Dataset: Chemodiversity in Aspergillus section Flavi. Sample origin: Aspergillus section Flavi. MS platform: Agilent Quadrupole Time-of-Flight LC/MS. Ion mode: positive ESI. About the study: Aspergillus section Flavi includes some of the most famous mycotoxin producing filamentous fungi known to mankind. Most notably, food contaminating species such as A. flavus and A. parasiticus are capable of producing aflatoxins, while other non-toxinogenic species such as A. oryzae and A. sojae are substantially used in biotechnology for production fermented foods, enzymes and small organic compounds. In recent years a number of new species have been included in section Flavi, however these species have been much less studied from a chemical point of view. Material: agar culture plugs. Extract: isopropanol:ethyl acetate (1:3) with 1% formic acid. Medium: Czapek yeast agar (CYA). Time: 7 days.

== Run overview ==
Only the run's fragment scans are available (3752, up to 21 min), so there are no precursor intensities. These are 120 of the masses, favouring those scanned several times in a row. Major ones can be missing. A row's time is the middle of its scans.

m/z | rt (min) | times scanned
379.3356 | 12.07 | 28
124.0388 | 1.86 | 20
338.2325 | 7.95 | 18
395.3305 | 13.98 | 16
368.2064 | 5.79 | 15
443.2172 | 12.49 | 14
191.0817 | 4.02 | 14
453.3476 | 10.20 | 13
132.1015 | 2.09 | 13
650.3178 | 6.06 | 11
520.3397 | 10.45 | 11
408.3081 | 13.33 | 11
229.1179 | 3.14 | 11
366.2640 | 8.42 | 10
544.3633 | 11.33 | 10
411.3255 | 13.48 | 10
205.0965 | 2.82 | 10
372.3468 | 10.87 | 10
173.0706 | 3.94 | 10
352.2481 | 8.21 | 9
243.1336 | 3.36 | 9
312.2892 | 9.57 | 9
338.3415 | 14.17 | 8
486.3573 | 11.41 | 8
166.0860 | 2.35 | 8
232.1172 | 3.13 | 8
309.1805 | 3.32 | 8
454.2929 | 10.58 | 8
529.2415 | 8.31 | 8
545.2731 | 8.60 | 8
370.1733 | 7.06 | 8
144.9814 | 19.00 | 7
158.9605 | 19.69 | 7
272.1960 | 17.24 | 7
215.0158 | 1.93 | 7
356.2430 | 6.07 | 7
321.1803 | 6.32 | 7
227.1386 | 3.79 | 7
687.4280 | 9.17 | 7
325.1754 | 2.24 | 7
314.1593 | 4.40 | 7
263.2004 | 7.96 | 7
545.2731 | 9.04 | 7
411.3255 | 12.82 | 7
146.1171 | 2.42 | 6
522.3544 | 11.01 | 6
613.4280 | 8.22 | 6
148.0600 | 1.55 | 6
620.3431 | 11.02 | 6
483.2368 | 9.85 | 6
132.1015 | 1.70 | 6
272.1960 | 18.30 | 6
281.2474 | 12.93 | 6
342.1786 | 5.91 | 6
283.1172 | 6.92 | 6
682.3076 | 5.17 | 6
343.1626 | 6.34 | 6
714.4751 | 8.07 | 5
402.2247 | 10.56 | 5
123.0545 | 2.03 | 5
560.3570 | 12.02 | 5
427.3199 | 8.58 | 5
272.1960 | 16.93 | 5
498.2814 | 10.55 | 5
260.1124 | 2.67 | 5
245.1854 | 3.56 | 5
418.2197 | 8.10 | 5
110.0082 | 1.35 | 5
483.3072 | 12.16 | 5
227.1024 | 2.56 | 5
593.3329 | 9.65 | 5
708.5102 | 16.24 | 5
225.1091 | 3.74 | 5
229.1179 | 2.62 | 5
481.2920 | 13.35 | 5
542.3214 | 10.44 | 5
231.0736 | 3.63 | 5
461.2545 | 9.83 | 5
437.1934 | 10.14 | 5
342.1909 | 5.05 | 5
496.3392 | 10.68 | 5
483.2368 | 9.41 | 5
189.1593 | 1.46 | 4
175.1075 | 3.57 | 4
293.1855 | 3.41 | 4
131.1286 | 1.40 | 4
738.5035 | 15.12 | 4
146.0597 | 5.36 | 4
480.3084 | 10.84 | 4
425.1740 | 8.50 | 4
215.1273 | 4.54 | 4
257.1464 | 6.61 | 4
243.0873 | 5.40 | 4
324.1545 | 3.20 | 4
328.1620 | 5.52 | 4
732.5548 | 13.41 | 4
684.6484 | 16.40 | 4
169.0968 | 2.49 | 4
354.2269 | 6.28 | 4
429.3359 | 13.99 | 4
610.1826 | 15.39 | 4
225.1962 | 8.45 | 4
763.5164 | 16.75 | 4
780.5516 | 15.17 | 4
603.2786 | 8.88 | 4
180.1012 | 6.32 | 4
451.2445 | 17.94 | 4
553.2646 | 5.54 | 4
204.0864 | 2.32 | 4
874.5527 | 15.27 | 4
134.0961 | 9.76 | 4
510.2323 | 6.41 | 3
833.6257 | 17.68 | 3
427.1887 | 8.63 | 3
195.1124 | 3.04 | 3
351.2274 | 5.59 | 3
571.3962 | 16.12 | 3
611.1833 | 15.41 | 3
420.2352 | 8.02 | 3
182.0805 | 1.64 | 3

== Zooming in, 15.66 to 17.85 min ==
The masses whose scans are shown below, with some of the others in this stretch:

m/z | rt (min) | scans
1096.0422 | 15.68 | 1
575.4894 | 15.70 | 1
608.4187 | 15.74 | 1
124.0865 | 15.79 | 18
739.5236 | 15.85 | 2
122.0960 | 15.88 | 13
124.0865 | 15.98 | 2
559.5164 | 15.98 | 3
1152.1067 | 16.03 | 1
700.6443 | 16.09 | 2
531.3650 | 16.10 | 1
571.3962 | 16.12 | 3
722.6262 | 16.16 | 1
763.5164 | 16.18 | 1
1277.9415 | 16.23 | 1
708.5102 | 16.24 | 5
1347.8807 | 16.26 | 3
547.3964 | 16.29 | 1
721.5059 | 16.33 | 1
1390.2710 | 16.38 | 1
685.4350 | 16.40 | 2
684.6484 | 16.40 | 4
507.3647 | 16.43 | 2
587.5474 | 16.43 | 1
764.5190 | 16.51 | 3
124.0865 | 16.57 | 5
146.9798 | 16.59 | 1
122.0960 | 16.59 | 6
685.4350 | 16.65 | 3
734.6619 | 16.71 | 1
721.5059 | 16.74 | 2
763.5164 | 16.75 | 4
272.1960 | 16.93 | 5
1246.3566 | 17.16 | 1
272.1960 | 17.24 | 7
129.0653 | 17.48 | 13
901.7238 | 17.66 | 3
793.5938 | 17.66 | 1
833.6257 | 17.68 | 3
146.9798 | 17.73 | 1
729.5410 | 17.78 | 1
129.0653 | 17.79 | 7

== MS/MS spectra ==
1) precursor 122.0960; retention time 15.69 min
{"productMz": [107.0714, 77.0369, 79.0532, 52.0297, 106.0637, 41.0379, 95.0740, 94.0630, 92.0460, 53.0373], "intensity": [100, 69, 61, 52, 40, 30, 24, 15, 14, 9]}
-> Composition C8H12N+; not identified further. A better scan would help confirm this.

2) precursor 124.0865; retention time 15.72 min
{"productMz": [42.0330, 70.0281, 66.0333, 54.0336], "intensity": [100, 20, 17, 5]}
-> Ion C6H10N3+, likely [M+H]+ of C6H9N3; structure open.
Structure candidates for C6H9N3 [M+H]+, most likely first: 3,5-Dimethylpyrazin-2-amine, Cc1cnc(N)c(C)n1: 0.11 | other: 0.89
Peak assignments: 42.0330 C2H4N+ | 54.0336 C3H4N+ | 66.0333 C4H4N+

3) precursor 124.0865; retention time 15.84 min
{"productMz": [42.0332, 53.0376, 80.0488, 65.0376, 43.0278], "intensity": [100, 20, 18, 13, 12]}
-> Ion C6H10N3+, likely [M+H]+ of C6H9N3; structure open.
Structure candidates for C6H9N3 [M+H]+, most likely first: 2,4,6-trimethyl-1,3,5-triazine, Cc1nc(C)nc(C)n1: 0.22 | other: 0.78
Peak assignments: 42.0332 C2H4N+ | 53.0376 C4H5+ | 65.0376 C5H5+ | 80.0488 C5H6N+

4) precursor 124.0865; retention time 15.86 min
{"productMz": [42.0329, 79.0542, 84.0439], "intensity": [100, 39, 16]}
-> Ion C6H10N3+, likely [M+H]+ of C6H9N3; structure open.
Peak assignments: 42.0329 C2H4N+

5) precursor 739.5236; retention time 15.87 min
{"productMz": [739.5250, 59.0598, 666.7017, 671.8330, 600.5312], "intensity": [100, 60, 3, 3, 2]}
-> Tentative composition C44H71N2O7+. Another ion of the same compound would help confirm this.
Peak assignments: 59.0598 C2H7N2+ | 739.5250 C44H71N2O7+ (precursor)

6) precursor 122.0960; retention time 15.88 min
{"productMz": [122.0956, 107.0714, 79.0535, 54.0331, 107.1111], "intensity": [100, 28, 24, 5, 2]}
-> Ion C8H12N+, likely [M+H]+ of C8H11N; structure open.
Structure candidates for C8H11N [M+H]+, most likely first: 2,5-Xylidine, Cc1ccc(C)c(N)c1: 0.33 | 3,4-Dimethylaniline, Cc1ccc(N)cc1C: 0.15 | 2,4-Dimethylaniline, Cc1ccc(N)c(C)c1: 0.10 | 2,4,6-Trimethylpyridine, Cc1cc(C)nc(C)c1: 0.09 | other: 0.33
Peak assignments: 54.0331 C3H4N+ | 79.0535 C6H7+ | 122.0956 C8H12N+ (precursor)

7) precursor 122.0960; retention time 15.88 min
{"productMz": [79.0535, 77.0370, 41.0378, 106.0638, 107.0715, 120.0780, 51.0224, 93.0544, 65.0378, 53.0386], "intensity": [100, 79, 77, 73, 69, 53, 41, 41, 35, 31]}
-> Composition C8H12N+; not identified further. A better scan would help confirm this.

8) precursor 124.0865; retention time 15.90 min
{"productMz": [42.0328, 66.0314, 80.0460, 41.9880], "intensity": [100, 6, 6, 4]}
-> Ion C6H10N3+, likely [M+H]+ of C6H9N3; structure open.
Structure candidates for C6H9N3 [M+H]+, most likely first: 2-amino-4,6-dimethylpyrimidine, Cc1cc(C)nc(N)n1: 0.18 | 2,5-dimethylpyrimidin-4-amine, Cc1ncc(C)c(N)n1: 0.04 | 3,5-Dimethylpyrazin-2-amine, Cc1cnc(N)c(C)n1: 0.04 | other: 0.74
Peak assignments: 42.0328 C2H4N+

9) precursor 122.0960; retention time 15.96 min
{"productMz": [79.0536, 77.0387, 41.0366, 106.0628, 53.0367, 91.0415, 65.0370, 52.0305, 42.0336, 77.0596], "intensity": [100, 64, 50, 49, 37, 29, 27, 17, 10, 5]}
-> Composition C8H12N+; not identified further. A better scan would help confirm this.

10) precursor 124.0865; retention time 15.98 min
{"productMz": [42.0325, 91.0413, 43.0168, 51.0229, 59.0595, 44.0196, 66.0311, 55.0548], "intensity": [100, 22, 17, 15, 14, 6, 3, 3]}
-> Ion C6H10N3+, likely [M+H]+ of C6H9N3; structure open.

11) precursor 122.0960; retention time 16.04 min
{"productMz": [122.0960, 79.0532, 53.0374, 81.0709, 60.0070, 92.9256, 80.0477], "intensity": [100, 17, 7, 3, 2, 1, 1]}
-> Composition C8H12N+; not identified further. A better scan would help confirm this.
Peak assignments: 79.0532 C6H7+ | 122.0960 C8H12N+ (precursor)

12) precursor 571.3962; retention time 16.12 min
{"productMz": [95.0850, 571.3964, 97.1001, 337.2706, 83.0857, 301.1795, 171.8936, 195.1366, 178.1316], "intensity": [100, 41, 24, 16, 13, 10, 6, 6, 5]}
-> Tentative composition C33H56NaO6+.
Peak assignments: 83.0857 C6H11+ | 95.0850 C7H11+ | 97.1001 C7H13+ | 195.1366 C12H19O2+ | 301.1795 C19H25O3+ | 337.2706 C19H38NaO3+ | 571.3964 C33H56NaO6+ (precursor)

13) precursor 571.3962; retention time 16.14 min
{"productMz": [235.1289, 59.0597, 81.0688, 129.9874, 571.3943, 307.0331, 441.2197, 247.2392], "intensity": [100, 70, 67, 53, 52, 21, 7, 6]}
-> Tentative composition C33H56NaO6+.
Peak assignments: 81.0688 C6H9+ | 235.1289 C12H20NaO3+ | 571.3943 C33H56NaO6+ (precursor)

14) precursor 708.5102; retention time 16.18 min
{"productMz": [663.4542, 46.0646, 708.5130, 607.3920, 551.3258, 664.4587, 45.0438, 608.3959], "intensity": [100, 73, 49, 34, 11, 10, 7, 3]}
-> Mass differences fit C2H7N to 663.4542. Small ions: 46.0646 C2H8N+. No confident formula. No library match.

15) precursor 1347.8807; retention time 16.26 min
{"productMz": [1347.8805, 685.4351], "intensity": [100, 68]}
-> Composition C84H126NaO8P2+; not identified further. Another ion of the same compound would help confirm this.

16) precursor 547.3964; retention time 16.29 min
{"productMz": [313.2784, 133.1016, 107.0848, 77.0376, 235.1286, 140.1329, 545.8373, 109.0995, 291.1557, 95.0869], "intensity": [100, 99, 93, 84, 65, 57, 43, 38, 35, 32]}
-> Small ions: 133.1016 C10H13+, 107.0848 C8H11+, 77.0376 C6H5+. No confident formula. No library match.

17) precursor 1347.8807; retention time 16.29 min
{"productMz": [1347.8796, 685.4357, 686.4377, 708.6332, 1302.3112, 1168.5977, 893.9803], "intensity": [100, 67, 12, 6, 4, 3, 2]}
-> Tentative composition C84H126NaO8P2+. Another ion of the same compound would help confirm this.

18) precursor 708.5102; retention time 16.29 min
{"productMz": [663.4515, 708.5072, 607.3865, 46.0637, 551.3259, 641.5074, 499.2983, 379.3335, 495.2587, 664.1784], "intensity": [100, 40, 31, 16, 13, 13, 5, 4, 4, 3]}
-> Mass differences fit C2H7N to 663.4515. Formula candidates: C44H71NO4P+, score 0.12. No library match.

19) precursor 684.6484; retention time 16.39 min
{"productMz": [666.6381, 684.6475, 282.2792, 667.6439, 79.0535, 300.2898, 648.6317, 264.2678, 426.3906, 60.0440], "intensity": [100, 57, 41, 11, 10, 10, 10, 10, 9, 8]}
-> Tentatively the lipid Cer 42:0;O4 (C42H85NO5, [M+H]+).
Peak assignments: 60.0440 C2H6NO+ | 79.0535 C6H7+ | 264.2678 C18H34N+ | 282.2792 C18H36NO+ | 300.2898 C18H38NO2+ | 426.3906 C26H52NO3+ | 666.6381 C42H84NO4+ | 684.6475 C42H86NO5+ (precursor)

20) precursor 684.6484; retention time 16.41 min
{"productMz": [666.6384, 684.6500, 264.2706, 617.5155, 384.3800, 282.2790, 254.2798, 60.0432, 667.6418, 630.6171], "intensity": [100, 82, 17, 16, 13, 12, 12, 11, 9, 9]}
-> Ion C42H86NO5+, likely [M+H]+ of C42H85NO5; structure open. A better scan would help confirm this.
Peak assignments: 282.2790 C18H36NO+ | 630.6171 C42H80NO2+ | 666.6384 C42H84NO4+ | 684.6500 C42H86NO5+ (precursor)

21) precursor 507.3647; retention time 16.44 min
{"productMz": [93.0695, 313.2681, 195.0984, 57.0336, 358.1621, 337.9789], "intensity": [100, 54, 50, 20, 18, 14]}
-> Tentative composition C28H52NaO6+.
Peak assignments: 57.0336 C3H5O+ | 93.0695 C7H9+ | 195.0984 C9H16NaO3+

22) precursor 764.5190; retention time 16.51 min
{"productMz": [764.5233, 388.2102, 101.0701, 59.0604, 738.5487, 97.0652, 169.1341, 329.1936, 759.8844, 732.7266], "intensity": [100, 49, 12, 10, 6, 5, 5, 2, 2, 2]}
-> Small ions: 169.1341 C9H17N2O+, 101.0701 C4H9N2O+, 97.0652 C6H9O+, 59.0604 C2H7N2+. No confident formula. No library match.

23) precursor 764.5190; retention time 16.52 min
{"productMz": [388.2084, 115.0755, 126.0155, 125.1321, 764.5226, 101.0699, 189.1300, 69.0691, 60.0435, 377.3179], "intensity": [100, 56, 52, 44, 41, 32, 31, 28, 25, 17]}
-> Small ions: 125.1321 C9H17+, 115.0755 C6H11O2+, 101.0699 C4H9N2O+, 69.0691 C5H9+, 60.0435 C2H6NO+. No confident formula. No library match.

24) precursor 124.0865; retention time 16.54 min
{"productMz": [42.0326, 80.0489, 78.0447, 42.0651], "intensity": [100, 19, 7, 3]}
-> Composition C6H10N3+; not identified further. A better scan would help confirm this.

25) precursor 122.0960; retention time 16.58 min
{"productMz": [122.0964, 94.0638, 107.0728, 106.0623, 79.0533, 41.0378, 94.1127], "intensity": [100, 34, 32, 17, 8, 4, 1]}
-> Ion C8H12N+, likely [M+H]+ of C8H11N; structure open.

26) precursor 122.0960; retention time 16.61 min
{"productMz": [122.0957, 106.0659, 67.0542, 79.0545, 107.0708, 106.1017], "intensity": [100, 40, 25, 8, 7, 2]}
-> Composition C8H12N+; not identified further.

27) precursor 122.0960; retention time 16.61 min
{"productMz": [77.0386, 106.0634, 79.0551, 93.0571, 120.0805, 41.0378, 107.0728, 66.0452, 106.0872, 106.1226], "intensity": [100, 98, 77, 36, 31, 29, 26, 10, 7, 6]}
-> Ion C8H12N+, likely [M+H]+ of C8H11N; structure open.

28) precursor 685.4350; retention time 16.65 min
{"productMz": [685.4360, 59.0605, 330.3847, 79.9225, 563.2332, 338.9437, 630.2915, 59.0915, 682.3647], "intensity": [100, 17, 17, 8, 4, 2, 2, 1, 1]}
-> Tentative composition C42H63NaO4P+. Another ion of the same compound would help confirm this.

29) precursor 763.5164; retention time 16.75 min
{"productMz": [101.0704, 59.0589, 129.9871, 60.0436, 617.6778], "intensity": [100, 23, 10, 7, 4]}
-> Small ions: 101.0704 C4H9N2O+, 60.0436 C2H6NO+. No confident formula. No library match.

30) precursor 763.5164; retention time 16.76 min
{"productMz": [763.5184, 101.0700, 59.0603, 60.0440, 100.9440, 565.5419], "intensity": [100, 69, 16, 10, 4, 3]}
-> Small ions: 101.0700 C4H9N2O+, 60.0440 C2H6NO+, 59.0603 C2H7N2+. No confident formula. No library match.

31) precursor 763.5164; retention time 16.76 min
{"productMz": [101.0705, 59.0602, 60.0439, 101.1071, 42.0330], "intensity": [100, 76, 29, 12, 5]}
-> Small ions: 101.1071 C5H13N2+, 101.0705 C4H9N2O+, 60.0439 C2H6NO+, 59.0602 C2H7N2+, 42.0330 C2H4N+. No confident formula. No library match.

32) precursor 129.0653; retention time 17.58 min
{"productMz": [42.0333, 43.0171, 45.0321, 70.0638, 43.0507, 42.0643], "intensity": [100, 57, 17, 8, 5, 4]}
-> Composition C5H9N2O2+; not identified further.
Peak assignments: 42.0333 C2H4N+ | 43.0171 C2H3O+

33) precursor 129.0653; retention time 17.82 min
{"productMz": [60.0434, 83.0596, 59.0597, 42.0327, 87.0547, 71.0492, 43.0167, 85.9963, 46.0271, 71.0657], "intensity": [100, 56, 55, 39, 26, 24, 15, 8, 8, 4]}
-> Composition C5H9N2O2+; not identified further.
Peak assignments: 42.0327 C2H4N+ | 59.0597 C2H7N2+ | 60.0434 C2H6NO+ | 71.0492 C4H7O+ | 83.0596 C4H7N2+ | 87.0547 C3H7N2O+

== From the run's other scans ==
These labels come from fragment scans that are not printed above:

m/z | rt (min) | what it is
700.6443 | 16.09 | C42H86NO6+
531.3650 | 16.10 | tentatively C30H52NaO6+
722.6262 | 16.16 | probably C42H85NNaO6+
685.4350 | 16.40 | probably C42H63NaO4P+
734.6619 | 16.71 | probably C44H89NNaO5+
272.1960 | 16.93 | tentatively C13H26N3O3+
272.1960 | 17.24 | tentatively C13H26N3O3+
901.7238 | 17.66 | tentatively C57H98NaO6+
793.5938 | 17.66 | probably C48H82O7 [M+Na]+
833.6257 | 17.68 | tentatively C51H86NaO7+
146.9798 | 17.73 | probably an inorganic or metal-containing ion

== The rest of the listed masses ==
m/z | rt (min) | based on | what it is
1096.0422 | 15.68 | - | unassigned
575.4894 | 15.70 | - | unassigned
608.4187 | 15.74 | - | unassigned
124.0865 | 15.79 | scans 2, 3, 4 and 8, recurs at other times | probably C6H9N3 [M+H]+ (perhaps background, or a peak's tail)
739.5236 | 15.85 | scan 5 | tentatively C44H71N2O7+
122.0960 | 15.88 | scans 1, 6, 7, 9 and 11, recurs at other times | probably C8H11N [M+H]+ (perhaps background, or a peak's tail)
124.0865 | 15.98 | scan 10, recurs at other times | probably C6H9N3 [M+H]+ (perhaps background, or a peak's tail)
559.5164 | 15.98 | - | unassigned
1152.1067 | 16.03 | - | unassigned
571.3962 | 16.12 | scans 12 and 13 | tentatively C33H56NaO6+
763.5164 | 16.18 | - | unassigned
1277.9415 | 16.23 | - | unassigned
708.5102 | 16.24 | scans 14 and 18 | unassigned
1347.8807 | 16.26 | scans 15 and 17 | probably C84H126NaO8P2+
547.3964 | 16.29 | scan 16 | unassigned
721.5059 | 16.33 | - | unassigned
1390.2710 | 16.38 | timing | probably [2M+Na]+ of the molecule that gives 684.6484 (tentatively Cer 42:0;O4)
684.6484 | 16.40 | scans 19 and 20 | tentatively Cer 42:0;O4, C42H85NO5 [M+H]+
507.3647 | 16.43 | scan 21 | tentatively C28H52NaO6+
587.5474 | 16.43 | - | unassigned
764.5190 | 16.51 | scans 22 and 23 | unassigned
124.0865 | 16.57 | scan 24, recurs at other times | probably C6H10N3+ (perhaps background, or a peak's tail)
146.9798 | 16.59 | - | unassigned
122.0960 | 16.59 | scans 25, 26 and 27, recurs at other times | probably C8H11N [M+H]+ (perhaps background, or a peak's tail)
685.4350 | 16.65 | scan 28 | tentatively C42H63NaO4P+
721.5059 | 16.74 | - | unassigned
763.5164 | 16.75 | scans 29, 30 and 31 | unassigned
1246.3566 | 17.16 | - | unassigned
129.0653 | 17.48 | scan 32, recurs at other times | C5H9N2O2+ (perhaps background, or a peak's tail)
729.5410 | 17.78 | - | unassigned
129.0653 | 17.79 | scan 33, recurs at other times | C5H9N2O2+ (perhaps background, or a peak's tail)

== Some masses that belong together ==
- At 16.40 min, 2 masses probably come from one molecule, tentatively Cer 42:0;O4 (C42H85NO5): 684.6484 [M+H]+ and 1390.2710 [2M+Na]+.